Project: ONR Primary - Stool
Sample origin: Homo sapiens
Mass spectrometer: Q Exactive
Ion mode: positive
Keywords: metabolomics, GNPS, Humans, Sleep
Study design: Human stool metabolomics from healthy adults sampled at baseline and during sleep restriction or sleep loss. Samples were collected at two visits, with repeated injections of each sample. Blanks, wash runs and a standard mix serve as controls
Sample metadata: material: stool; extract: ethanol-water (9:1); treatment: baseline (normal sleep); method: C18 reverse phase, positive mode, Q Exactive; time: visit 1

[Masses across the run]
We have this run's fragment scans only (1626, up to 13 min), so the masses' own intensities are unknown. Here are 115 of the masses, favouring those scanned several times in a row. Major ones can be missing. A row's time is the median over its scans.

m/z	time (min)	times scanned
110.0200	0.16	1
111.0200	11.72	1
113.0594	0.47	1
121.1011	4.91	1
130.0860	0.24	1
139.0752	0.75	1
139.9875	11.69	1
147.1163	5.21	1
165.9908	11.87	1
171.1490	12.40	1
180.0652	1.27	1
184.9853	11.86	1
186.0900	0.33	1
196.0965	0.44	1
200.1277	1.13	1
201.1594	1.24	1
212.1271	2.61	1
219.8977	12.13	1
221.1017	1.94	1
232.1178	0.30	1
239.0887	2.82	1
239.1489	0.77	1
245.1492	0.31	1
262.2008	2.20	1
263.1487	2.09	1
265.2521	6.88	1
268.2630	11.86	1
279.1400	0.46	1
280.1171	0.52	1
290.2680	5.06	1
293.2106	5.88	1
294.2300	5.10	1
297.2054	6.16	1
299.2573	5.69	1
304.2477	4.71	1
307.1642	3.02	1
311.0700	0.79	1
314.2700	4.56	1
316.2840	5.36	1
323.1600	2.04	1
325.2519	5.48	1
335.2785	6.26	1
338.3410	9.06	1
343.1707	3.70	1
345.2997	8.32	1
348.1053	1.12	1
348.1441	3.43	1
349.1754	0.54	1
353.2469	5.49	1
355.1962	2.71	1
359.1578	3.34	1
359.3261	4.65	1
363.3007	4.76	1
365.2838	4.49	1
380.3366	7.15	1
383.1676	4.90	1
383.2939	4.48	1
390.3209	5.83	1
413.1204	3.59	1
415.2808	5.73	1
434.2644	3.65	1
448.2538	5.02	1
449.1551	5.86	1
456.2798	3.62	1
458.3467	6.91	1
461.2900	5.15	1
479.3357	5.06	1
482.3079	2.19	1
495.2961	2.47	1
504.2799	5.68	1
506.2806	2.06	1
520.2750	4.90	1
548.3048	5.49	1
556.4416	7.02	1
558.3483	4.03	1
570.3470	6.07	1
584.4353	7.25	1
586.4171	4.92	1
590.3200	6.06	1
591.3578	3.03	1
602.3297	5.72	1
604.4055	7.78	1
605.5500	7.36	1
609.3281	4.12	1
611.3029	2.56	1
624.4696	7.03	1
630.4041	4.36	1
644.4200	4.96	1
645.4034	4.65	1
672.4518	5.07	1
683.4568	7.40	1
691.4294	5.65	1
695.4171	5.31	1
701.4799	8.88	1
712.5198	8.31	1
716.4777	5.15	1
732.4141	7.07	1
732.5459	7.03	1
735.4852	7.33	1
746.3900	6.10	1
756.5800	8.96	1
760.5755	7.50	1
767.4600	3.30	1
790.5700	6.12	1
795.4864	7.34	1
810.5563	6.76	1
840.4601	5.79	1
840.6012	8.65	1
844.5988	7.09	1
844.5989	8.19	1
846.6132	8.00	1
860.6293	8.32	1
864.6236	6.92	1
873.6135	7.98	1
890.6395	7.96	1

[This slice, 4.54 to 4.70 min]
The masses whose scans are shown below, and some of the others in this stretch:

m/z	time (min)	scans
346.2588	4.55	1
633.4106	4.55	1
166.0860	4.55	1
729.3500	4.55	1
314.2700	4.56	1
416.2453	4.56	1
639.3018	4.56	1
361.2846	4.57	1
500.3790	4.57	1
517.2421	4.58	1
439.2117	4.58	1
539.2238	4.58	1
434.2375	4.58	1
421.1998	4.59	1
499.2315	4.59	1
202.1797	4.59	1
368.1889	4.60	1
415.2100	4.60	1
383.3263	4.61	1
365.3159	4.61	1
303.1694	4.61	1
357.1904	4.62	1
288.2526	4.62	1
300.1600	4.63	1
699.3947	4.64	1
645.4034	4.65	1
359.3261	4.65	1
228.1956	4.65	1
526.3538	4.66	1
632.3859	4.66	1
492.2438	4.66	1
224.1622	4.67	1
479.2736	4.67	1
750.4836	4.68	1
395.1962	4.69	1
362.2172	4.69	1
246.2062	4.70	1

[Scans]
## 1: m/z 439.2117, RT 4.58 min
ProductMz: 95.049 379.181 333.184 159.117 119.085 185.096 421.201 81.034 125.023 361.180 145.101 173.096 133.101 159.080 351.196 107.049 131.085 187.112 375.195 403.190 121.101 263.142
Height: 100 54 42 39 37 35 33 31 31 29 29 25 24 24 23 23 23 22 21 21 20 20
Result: The ion is C26H31O6+.
Peak formulas, by exact mass: 81.034: C5H5O+; 95.049: C6H7O+; 107.049: C7H7O+; 119.085: C9H11+; 121.101: C9H13+; 125.023: C6H5O3+; 131.085: C10H11+; 145.101: C11H13+; 159.080: C11H11O+; 159.117: C12H15+; 173.096: C12H13O+; 185.096: C13H13O+; 187.112: C13H15O+; 263.142: C19H19O+; 333.184: C23H25O2+; 351.196: C23H27O3+ (C3H4O3 lost); 361.180: C24H25O3+ (C2H6O3 lost); 375.195: C25H27O3+ (CH2O2 + H2O lost); 403.190: C26H27O4+ (2 H2O lost); 421.201: C26H29O5+ (H2O lost)

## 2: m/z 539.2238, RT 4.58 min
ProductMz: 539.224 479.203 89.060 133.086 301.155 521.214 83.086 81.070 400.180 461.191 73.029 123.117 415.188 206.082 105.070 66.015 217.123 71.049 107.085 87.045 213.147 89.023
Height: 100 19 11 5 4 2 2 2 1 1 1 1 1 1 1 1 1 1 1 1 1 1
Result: Best ion formula, uncertain: C28H36NaO9+.
Peak formulas, by exact mass: 71.049: C4H7O+; 73.029: C3H5O2+; 81.070: C6H9+; 83.086: C6H11+; 87.045: C4H7O2+; 89.023: C3H5O3+; 89.060: C4H9O2+; 105.070: C8H9+; 107.085: C8H11+; 123.117: C9H15+; 213.147: C10H22NaO3+; 217.123: C14H17O2+; 415.188: C25H28NaO4+; 479.203: C26H32NaO7+ (C2H4O2 lost); 521.214: C28H34NaO8+ (H2O lost); 539.224: precursor

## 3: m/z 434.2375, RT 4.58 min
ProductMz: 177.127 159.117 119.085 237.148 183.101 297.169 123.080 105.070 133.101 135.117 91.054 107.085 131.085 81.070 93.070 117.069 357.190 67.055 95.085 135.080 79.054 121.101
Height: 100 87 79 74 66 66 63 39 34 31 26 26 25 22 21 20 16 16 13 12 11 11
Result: Likely formula C20H32O9 ([M+NH4]+, ion C20H36NO9+).
Peak formulas, by exact mass: 67.055: C5H7+; 79.054: C6H7+; 81.070: C6H9+; 91.054: C7H7+; 93.070: C7H9+; 95.085: C7H11+; 105.070: C8H9+; 107.085: C8H11+; 117.069: C9H9+; 119.085: C9H11+; 121.101: C9H13+; 123.080: C8H11O+; 131.085: C10H11+; 135.080: C9H11O+; 135.117: C10H15+; 159.117: C12H15+; 177.127: C12H17O+; 183.101: C10H15O3+; 237.148: C14H21O3+; 297.169: C16H25O5+; 357.190: C18H29O7+ (C2H7NO2 lost)

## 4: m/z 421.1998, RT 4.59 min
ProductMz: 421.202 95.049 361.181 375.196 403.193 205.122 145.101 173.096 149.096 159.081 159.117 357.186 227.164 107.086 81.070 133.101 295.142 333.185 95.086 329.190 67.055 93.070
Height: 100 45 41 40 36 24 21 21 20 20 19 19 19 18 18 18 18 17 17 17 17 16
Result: The ion is C26H29O5+.
Peak formulas, by exact mass: 67.055: C5H7+; 81.070: C6H9+; 93.070: C7H9+; 95.049: C6H7O+; 95.086: C7H11+; 107.086: C8H11+; 145.101: C11H13+; 149.096: C10H13O+; 159.081: C11H11O+; 159.117: C12H15+; 173.096: C12H13O+; 205.122: C13H17O2+; 329.190: C24H25O+ (C2H4O4 lost); 333.185: C23H25O2+ (C3H4O3 lost); 357.186: C25H25O2+ (CH2O2 + H2O lost); 375.196: C25H27O3+ (CH2O2 lost); 421.202: precursor

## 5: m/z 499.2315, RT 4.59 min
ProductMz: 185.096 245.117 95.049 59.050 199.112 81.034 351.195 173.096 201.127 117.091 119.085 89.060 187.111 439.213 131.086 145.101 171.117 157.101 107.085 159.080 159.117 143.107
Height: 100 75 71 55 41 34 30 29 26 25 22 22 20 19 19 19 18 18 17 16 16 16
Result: Likely formula C28H34O8 ([M+H]+, ion C28H35O8+).
Peak formulas, by exact mass: 59.050: C3H7O+; 81.034: C5H5O+; 95.049: C6H7O+; 107.085: C8H11+; 117.091: C6H13O2+; 119.085: C9H11+; 131.086: C10H11+; 143.107: C8H15O2+; 145.101: C11H13+; 157.101: C12H13+; 159.080: C11H11O+; 159.117: C12H15+; 171.117: C13H15+; 173.096: C12H13O+; 185.096: C13H13O+; 187.111: C13H15O+; 199.112: C14H15O+; 201.127: C14H17O+; 245.117: C15H17O3+; 351.195: C23H27O3+

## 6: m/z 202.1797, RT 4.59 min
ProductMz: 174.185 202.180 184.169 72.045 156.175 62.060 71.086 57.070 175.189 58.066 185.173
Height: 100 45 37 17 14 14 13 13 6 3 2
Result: Likely formula C11H23NO2 ([M+H]+, ion C11H24NO2+). Class: Carboxylic acids and derivatives.
Peak formulas, by exact mass: 57.070: C4H9+; 62.060: C2H8NO+; 71.086: C5H11+; 72.045: C3H6NO+; 156.175: C10H22N+ (CH2O2 lost); 174.185: C10H24NO+ (CO lost); 184.169: C11H22NO+ (H2O lost); 202.180: precursor
Chance of each structure for C11H23NO2 [M+H]+: 0.19 CCCCCCCCN(C=O)CCO (in silico); 0.81 none of these

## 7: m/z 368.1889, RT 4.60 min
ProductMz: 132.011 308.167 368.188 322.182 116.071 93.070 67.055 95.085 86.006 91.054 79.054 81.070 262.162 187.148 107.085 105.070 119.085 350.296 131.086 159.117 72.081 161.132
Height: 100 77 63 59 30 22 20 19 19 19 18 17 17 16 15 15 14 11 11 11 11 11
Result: Likely formula C19H29NO4S ([M+H]+, ion C19H30NO4S+).
Peak formulas, by exact mass: 67.055: C5H7+; 72.081: C4H10N+; 79.054: C6H7+; 81.070: C6H9+; 86.006: C3H4NS+; 91.054: C7H7+; 93.070: C7H9+; 95.085: C7H11+; 105.070: C8H9+; 107.085: C8H11+; 116.071: C5H10NO2+; 119.085: C9H11+; 131.086: C10H11+; 132.011: C4H6NO2S+; 159.117: C12H15+; 161.132: C12H17+; 187.148: C14H19+; 262.162: C16H24NS+; 308.167: C17H26NO2S+ (C2H4O2 lost); 322.182: C18H28NO2S+ (CH2O2 lost); 368.188: precursor

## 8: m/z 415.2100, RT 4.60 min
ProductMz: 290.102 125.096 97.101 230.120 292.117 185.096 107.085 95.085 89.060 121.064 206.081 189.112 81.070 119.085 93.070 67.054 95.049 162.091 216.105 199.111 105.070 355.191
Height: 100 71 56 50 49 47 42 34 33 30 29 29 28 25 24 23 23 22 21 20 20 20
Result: By mass alone: 125.096 C8H13O+, 121.064 C8H9O+, 119.085 C9H11+, 107.085 C8H11+, 105.070 C8H9+, 97.101 C7H13+, 95.085 C7H11+, 95.049 C6H7O+, 93.070 C7H9+, 89.060 C4H9O2+, 81.070 C6H9+, 67.054 C5H7+. Possible markers: 89.060 (polyethylene glycol unit). No confident formula. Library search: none.

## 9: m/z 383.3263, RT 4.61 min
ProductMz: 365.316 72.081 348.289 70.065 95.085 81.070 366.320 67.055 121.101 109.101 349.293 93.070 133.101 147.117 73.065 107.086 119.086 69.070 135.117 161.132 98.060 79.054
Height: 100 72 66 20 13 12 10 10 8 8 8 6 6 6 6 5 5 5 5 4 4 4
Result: Likely formula C22H42N2O3 ([M+H]+, ion C22H43N2O3+).
Peak formulas, by exact mass: 67.055: C5H7+; 69.070: C5H9+; 70.065: C4H8N+; 72.081: C4H10N+; 73.065: C4H9O+; 79.054: C6H7+; 81.070: C6H9+; 93.070: C7H9+; 95.085: C7H11+; 98.060: C5H8NO+; 107.086: C8H11+; 109.101: C8H13+; 119.086: C9H11+; 121.101: C9H13+; 135.117: C10H15+; 147.117: C11H15+; 161.132: C12H17+; 348.289: C22H38NO2+ (H2O + NH3 lost); 365.316: C22H41N2O2+ (H2O lost)

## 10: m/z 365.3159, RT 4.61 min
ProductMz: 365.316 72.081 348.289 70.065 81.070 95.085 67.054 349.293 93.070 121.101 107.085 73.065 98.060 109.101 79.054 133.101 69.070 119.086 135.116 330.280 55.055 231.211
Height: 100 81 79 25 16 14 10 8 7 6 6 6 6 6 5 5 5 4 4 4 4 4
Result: Elutes with scan 9, and together they fit one molecule, C22H42N2O3, as [M+H]+ there and [M+H-H2O]+ here. That would make the ion C22H41N2O2+.
Peak formulas, by exact mass: 55.055: C4H7+; 67.054: C5H7+; 69.070: C5H9+; 70.065: C4H8N+; 72.081: C4H10N+; 73.065: C4H9O+; 79.054: C6H7+; 81.070: C6H9+; 93.070: C7H9+; 95.085: C7H11+; 98.060: C5H8NO+; 107.085: C8H11+; 109.101: C8H13+; 119.086: C9H11+; 121.101: C9H13+; 135.116: C10H15+; 231.211: C17H27+; 330.280: C22H36NO+ (H2O + NH3 lost); 348.289: C22H38NO2+ (NH3 lost); 365.316: precursor

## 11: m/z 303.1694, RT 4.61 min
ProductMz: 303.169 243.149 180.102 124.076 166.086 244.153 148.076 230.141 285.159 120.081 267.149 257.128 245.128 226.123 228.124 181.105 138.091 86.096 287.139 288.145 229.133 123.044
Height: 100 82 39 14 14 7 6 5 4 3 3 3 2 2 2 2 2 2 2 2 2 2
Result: Tentatively CCC1=C(C)C(=O)NC1=Cc1[nH]c(C)c(CCC(=O)O)c1C or a related isomer (C17H22N2O3, [M+H]+).
Peak formulas, by exact mass: 124.076: C7H10NO+; 148.076: C9H10NO+; 166.086: C9H12NO2+; 180.102: C10H14NO2+; 243.149: C15H19N2O+ (C2H4O2 lost); 285.159: C17H21N2O2+ (H2O lost); 303.169: precursor
Chance of each structure for C17H22N2O3 [M+H]+: 0.36 CCC1=C(C)C(=O)NC1=Cc1[nH]c(C)c(CCC(=O)O)c1C; 0.03 CCC1=C(CC)C(=Cc2[nH]cc(CCC(=O)O)c2C)NC1=O; 0.61 none of these

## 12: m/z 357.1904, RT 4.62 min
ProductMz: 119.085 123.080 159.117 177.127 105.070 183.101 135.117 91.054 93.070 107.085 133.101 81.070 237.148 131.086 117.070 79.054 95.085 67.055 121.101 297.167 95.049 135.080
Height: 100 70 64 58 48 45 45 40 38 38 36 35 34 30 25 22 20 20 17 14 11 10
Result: The ion is C18H29O7+.
Peak formulas, by exact mass: 67.055: C5H7+; 79.054: C6H7+; 81.070: C6H9+; 91.054: C7H7+; 93.070: C7H9+; 95.049: C6H7O+; 95.085: C7H11+; 105.070: C8H9+; 107.085: C8H11+; 117.070: C9H9+; 119.085: C9H11+; 121.101: C9H13+; 123.080: C8H11O+; 131.086: C10H11+; 135.080: C9H11O+; 135.117: C10H15+; 159.117: C12H15+; 177.127: C12H17O+; 183.101: C10H15O3+; 237.148: C14H21O3+

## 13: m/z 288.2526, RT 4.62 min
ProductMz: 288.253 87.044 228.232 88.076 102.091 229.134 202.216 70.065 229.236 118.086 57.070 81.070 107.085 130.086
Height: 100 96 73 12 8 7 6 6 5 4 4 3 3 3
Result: Likely formula C16H33NO3 ([M+H]+, ion C16H34NO3+).
Peak formulas, by exact mass: 70.065: C4H8N+; 87.044: C4H7O2+; 88.076: C4H10NO+; 102.091: C5H12NO+; 118.086: C5H12NO2+; 202.216: C12H28NO+ (C4H6O2 lost); 228.232: C14H30NO+ (C2H4O2 lost); 288.253: precursor
Chance of each structure for C16H33NO3 [M+H]+: 0.20 CCCCCCCCCCN(CCO)CCOC(C)=O (in silico); 0.80 none of these

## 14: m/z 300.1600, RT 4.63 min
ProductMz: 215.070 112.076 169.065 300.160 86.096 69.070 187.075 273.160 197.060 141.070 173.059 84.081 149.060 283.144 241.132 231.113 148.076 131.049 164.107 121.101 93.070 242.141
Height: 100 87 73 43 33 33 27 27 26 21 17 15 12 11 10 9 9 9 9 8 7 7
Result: Tentatively O=C(C=CC=CC=Cc1ccc(O)c(O)c1)N1CCCCC1 (C18H21NO3, [M+H]+).
Peak formulas, by exact mass: 69.070: C5H9+; 84.081: C5H10N+; 86.096: C5H12N+; 93.070: C7H9+; 112.076: C6H10NO+; 121.101: C9H13+; 131.049: C9H7O+; 141.070: C11H9+; 148.076: C9H10NO+; 149.060: C9H9O2+; 164.107: C10H14NO+; 169.065: C12H9O+; 173.059: C11H9O2+; 187.075: C12H11O2+; 197.060: C13H9O2+; 215.070: C13H11O3+ (C5H11N lost); 300.160: precursor
Chance of each structure for C18H21NO3 [M+H]+: 0.53 O=C(C=CC=CC=Cc1ccc(O)c(O)c1)N1CCCCC1; 0.47 none of these

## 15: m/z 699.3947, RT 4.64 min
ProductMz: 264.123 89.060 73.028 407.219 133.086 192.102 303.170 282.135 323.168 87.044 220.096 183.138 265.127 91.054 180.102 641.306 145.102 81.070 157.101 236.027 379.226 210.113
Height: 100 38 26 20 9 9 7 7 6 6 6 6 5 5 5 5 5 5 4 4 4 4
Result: By mass alone: 91.054 C7H7+, 89.060 C4H9O2+, 87.044 C4H7O2+, 73.028 C3H5O2+. Possible markers: 89.060 (polyethylene glycol unit). No confident formula. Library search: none.

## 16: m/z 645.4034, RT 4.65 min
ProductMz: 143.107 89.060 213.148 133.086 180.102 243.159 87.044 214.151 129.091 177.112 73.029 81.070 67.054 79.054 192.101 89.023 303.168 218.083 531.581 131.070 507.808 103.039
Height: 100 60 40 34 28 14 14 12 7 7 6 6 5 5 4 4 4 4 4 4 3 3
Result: Tentatively CCCCCC(=O)OCCOCCOCCOCCOCCOCCOCCOCCOCCOCCOCCOCCO (C30H60O14, [M+H]+).
Peak formulas, by exact mass: 67.054: C5H7+; 73.029: C3H5O2+; 79.054: C6H7+; 81.070: C6H9+; 87.044: C4H7O2+; 89.060: C4H9O2+; 129.091: C7H13O2+; 143.107: C8H15O2+; 177.112: C8H17O4+; 213.148: C12H21O3+; 243.159: C13H23O4+
Chance of each structure for C30H60O14 [M+H]+: 0.55 CCCCCC(=O)OCCOCCOCCOCCOCCOCCOCCOCCOCCOCCOCCOCCO; 0.45 none of these

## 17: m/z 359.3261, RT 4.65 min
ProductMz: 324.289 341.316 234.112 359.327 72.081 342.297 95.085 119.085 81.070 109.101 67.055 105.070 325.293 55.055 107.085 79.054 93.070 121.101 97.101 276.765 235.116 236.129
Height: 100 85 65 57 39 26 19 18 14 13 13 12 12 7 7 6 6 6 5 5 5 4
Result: Likely formula C20H42N2O3 ([M+H]+, ion C20H43N2O3+).
Peak formulas, by exact mass: 55.055: C4H7+; 67.055: C5H7+; 72.081: C4H10N+; 79.054: C6H7+; 81.070: C6H9+; 93.070: C7H9+; 95.085: C7H11+; 97.101: C7H13+; 105.070: C8H9+; 107.085: C8H11+; 109.101: C8H13+; 119.085: C9H11+; 121.101: C9H13+; 324.289: C20H38NO2+ (H2O + NH3 lost); 341.316: C20H41N2O2+ (H2O lost); 359.327: precursor
Chance of each structure for C20H42N2O3 [M+H]+: 0.07 NCCCCNC(=O)CCCCCCCCC(O)CCCCCCO (in silico); 0.04 NCCCCNC(=O)CCCCCCCC(O)CCCCCCCO (in silico); 0.89 none of these

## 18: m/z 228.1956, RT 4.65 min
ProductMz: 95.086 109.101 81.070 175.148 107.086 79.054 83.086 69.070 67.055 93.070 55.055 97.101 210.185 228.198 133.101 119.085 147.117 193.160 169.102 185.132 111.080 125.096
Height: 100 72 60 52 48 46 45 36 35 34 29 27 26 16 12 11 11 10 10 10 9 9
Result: The ion is C13H26NO2+. Class: Fatty Acyls.
Peak formulas, by exact mass: 55.055: C4H7+; 67.055: C5H7+; 69.070: C5H9+; 79.054: C6H7+; 81.070: C6H9+; 83.086: C6H11+; 93.070: C7H9+; 95.086: C7H11+; 97.101: C7H13+; 107.086: C8H11+; 109.101: C8H13+; 111.080: C7H11O+; 119.085: C9H11+; 125.096: C8H13O+; 147.117: C11H15+; 175.148: C13H19+ (2 H2O + NH3 lost); 210.185: C13H24NO+ (H2O lost); 228.198: precursor

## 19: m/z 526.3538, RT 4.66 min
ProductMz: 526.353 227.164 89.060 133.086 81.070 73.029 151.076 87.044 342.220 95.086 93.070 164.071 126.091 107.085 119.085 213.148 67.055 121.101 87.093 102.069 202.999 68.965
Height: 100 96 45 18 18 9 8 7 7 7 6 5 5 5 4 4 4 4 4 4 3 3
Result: By mass alone: 151.076 C9H11O2+, 126.091 C7H12NO+, 95.086 C7H11+, 93.070 C7H9+, 89.060 C4H9O2+, 87.044 C4H7O2+, 81.070 C6H9+, 73.029 C3H5O2+. Possible markers: 89.060 (polyethylene glycol unit). No confident formula. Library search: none.

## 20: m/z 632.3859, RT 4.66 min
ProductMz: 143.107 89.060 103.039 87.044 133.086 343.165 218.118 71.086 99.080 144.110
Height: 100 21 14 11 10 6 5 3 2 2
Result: Likely formula C28H54O14 ([M+NH4]+, ion C28H58NO14+). Class: Carboxylic acids and derivatives.
Peak formulas, by exact mass: 87.044: C4H7O2+; 89.060: C4H9O2+; 103.039: C4H7O3+; 143.107: C8H15O2+; 218.118: C13H16NO2+
Chance of each structure for C28H54O14 [M+NH4]+: 0.48 CCCCCC(=O)OCCOCCOCCOCCOCCOCCOCCOCCOCCOCCOCC(=O)O; 0.52 none of these

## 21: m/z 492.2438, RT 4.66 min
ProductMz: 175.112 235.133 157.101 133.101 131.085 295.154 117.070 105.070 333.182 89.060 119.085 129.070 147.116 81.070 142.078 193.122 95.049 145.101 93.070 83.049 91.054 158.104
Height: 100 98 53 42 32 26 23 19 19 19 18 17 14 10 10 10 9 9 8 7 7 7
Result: Likely formula C22H34O11 ([M+NH4]+, ion C22H38NO11+).
Peak formulas, by exact mass: 81.070: C6H9+; 83.049: C5H7O+; 89.060: C4H9O2+; 91.054: C7H7+; 93.070: C7H9+; 95.049: C6H7O+; 105.070: C8H9+; 117.070: C9H9+; 119.085: C9H11+; 129.070: C10H9+; 131.085: C10H11+; 145.101: C11H13+; 147.116: C11H15+; 157.101: C12H13+; 175.112: C12H15O+; 193.122: C12H17O2+; 235.133: C14H19O3+; 295.154: C16H23O5+

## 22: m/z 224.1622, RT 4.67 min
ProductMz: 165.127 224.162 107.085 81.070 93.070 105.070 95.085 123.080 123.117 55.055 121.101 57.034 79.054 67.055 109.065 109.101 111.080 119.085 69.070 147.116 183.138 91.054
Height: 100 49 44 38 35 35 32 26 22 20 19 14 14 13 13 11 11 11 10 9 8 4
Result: Elutes with scan 6, and the two masses fit one molecule, C11H23NO2, as [M+H]+ there and [M+Na]+ here. So this ion is probably C11H23NNaO2+.
Peak formulas, by exact mass: 55.055: C4H7+; 57.034: C3H5O+; 67.055: C5H7+; 69.070: C5H9+; 79.054: C6H7+; 81.070: C6H9+; 91.054: C7H7+; 93.070: C7H9+; 95.085: C7H11+; 105.070: C8H9+; 107.085: C8H11+; 109.065: C7H9O+; 109.101: C8H13+; 111.080: C7H11O+; 119.085: C9H11+; 121.101: C9H13+; 123.080: C8H11O+; 123.117: C9H15+; 147.116: C11H15+; 165.127: C11H17O+; 183.138: C11H19O2+; 224.162: precursor

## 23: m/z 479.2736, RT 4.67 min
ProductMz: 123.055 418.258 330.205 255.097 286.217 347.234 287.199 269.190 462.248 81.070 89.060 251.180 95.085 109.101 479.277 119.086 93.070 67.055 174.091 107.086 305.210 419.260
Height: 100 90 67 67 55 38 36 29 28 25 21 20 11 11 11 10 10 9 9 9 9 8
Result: Best ion formula, uncertain: C25H39N2O7+.
Peak formulas, by exact mass: 67.055: C5H7+; 81.070: C6H9+; 93.070: C7H9+; 95.085: C7H11+; 107.086: C8H11+; 109.101: C8H13+; 119.086: C9H11+; 123.055: C6H7N2O+; 174.091: C11H12NO+; 251.180: C19H23+; 255.097: C11H15N2O5+; 269.190: C19H25O+; 286.217: C19H28NO+; 305.210: C19H29O3+; 330.205: C20H28NO3+; 418.258: C24H36NO5+ (CH3NO2 lost); 462.248: C25H36NO7+ (NH3 lost); 479.277: precursor

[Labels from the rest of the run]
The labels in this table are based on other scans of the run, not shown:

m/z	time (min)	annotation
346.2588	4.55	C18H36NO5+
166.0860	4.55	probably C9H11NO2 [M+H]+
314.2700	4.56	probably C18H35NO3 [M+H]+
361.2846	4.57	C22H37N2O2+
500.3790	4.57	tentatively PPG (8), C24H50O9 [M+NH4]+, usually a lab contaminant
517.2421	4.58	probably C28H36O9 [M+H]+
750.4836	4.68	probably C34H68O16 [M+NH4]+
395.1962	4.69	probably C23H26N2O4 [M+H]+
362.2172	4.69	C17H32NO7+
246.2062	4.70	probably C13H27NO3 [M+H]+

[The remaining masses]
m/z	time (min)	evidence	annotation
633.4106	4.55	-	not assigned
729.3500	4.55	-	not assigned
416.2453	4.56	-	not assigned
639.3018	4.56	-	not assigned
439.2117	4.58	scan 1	C26H31O6+
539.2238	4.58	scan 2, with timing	probably [M+Na]+ of the molecule that gives 517.2421 (C28H36O9)
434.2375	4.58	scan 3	probably C20H32O9 [M+NH4]+
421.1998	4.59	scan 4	C26H29O5+
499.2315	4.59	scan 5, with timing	probably [M+H-H2O]+ of the molecule that gives 517.2421 (C28H36O9)
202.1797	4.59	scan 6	probably C11H23NO2 [M+H]+
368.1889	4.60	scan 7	probably C19H29NO4S [M+H]+
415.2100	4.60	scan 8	not assigned
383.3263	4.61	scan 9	probably C22H42N2O3 [M+H]+
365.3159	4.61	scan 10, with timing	probably [M+H-H2O]+ of the molecule that gives 383.3263 (C22H42N2O3)
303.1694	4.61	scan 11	tentatively CCC1=C(C)C(=O)NC1=Cc1[nH]c(C)c(CCC(=O)O)c1C or an isomer, C17H22N2O3 [M+H]+
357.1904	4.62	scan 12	C18H29O7+
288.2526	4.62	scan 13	probably C16H33NO3 [M+H]+
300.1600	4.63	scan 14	tentatively O=C(C=CC=CC=Cc1ccc(O)c(O)c1)N1CCCCC1, C18H21NO3 [M+H]+
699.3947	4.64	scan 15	not assigned
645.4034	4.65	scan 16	tentatively CCCCCC(=O)OCCOCCOCCOCCOCCOCCOCCOCCOCCOCCOCCOCCO, C30H60O14 [M+H]+, usually a lab contaminant
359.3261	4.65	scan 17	probably C20H42N2O3 [M+H]+
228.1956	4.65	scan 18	C13H26NO2+
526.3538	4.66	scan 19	not assigned
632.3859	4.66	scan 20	probably C28H54O14 [M+NH4]+
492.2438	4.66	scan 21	probably C22H34O11 [M+NH4]+
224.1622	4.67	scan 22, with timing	probably [M+Na]+ of the molecule that gives 202.1797 (C11H23NO2)
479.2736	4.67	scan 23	tentatively C25H39N2O7+

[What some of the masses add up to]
- At 4.58 min, 3 masses probably come from one molecule, C28H36O9: 517.2421 [M+H]+, 539.2238 [M+Na]+ and 499.2315 [M+H-H2O]+.
- At 4.59 min, 2 masses probably come from one molecule, C11H23NO2: 202.1797 [M+H]+ and 224.1622 [M+Na]+.
- At 4.61 min, 2 masses probably come from one molecule, C22H42N2O3: 383.3263 [M+H]+ and 365.3159 [M+H-H2O]+.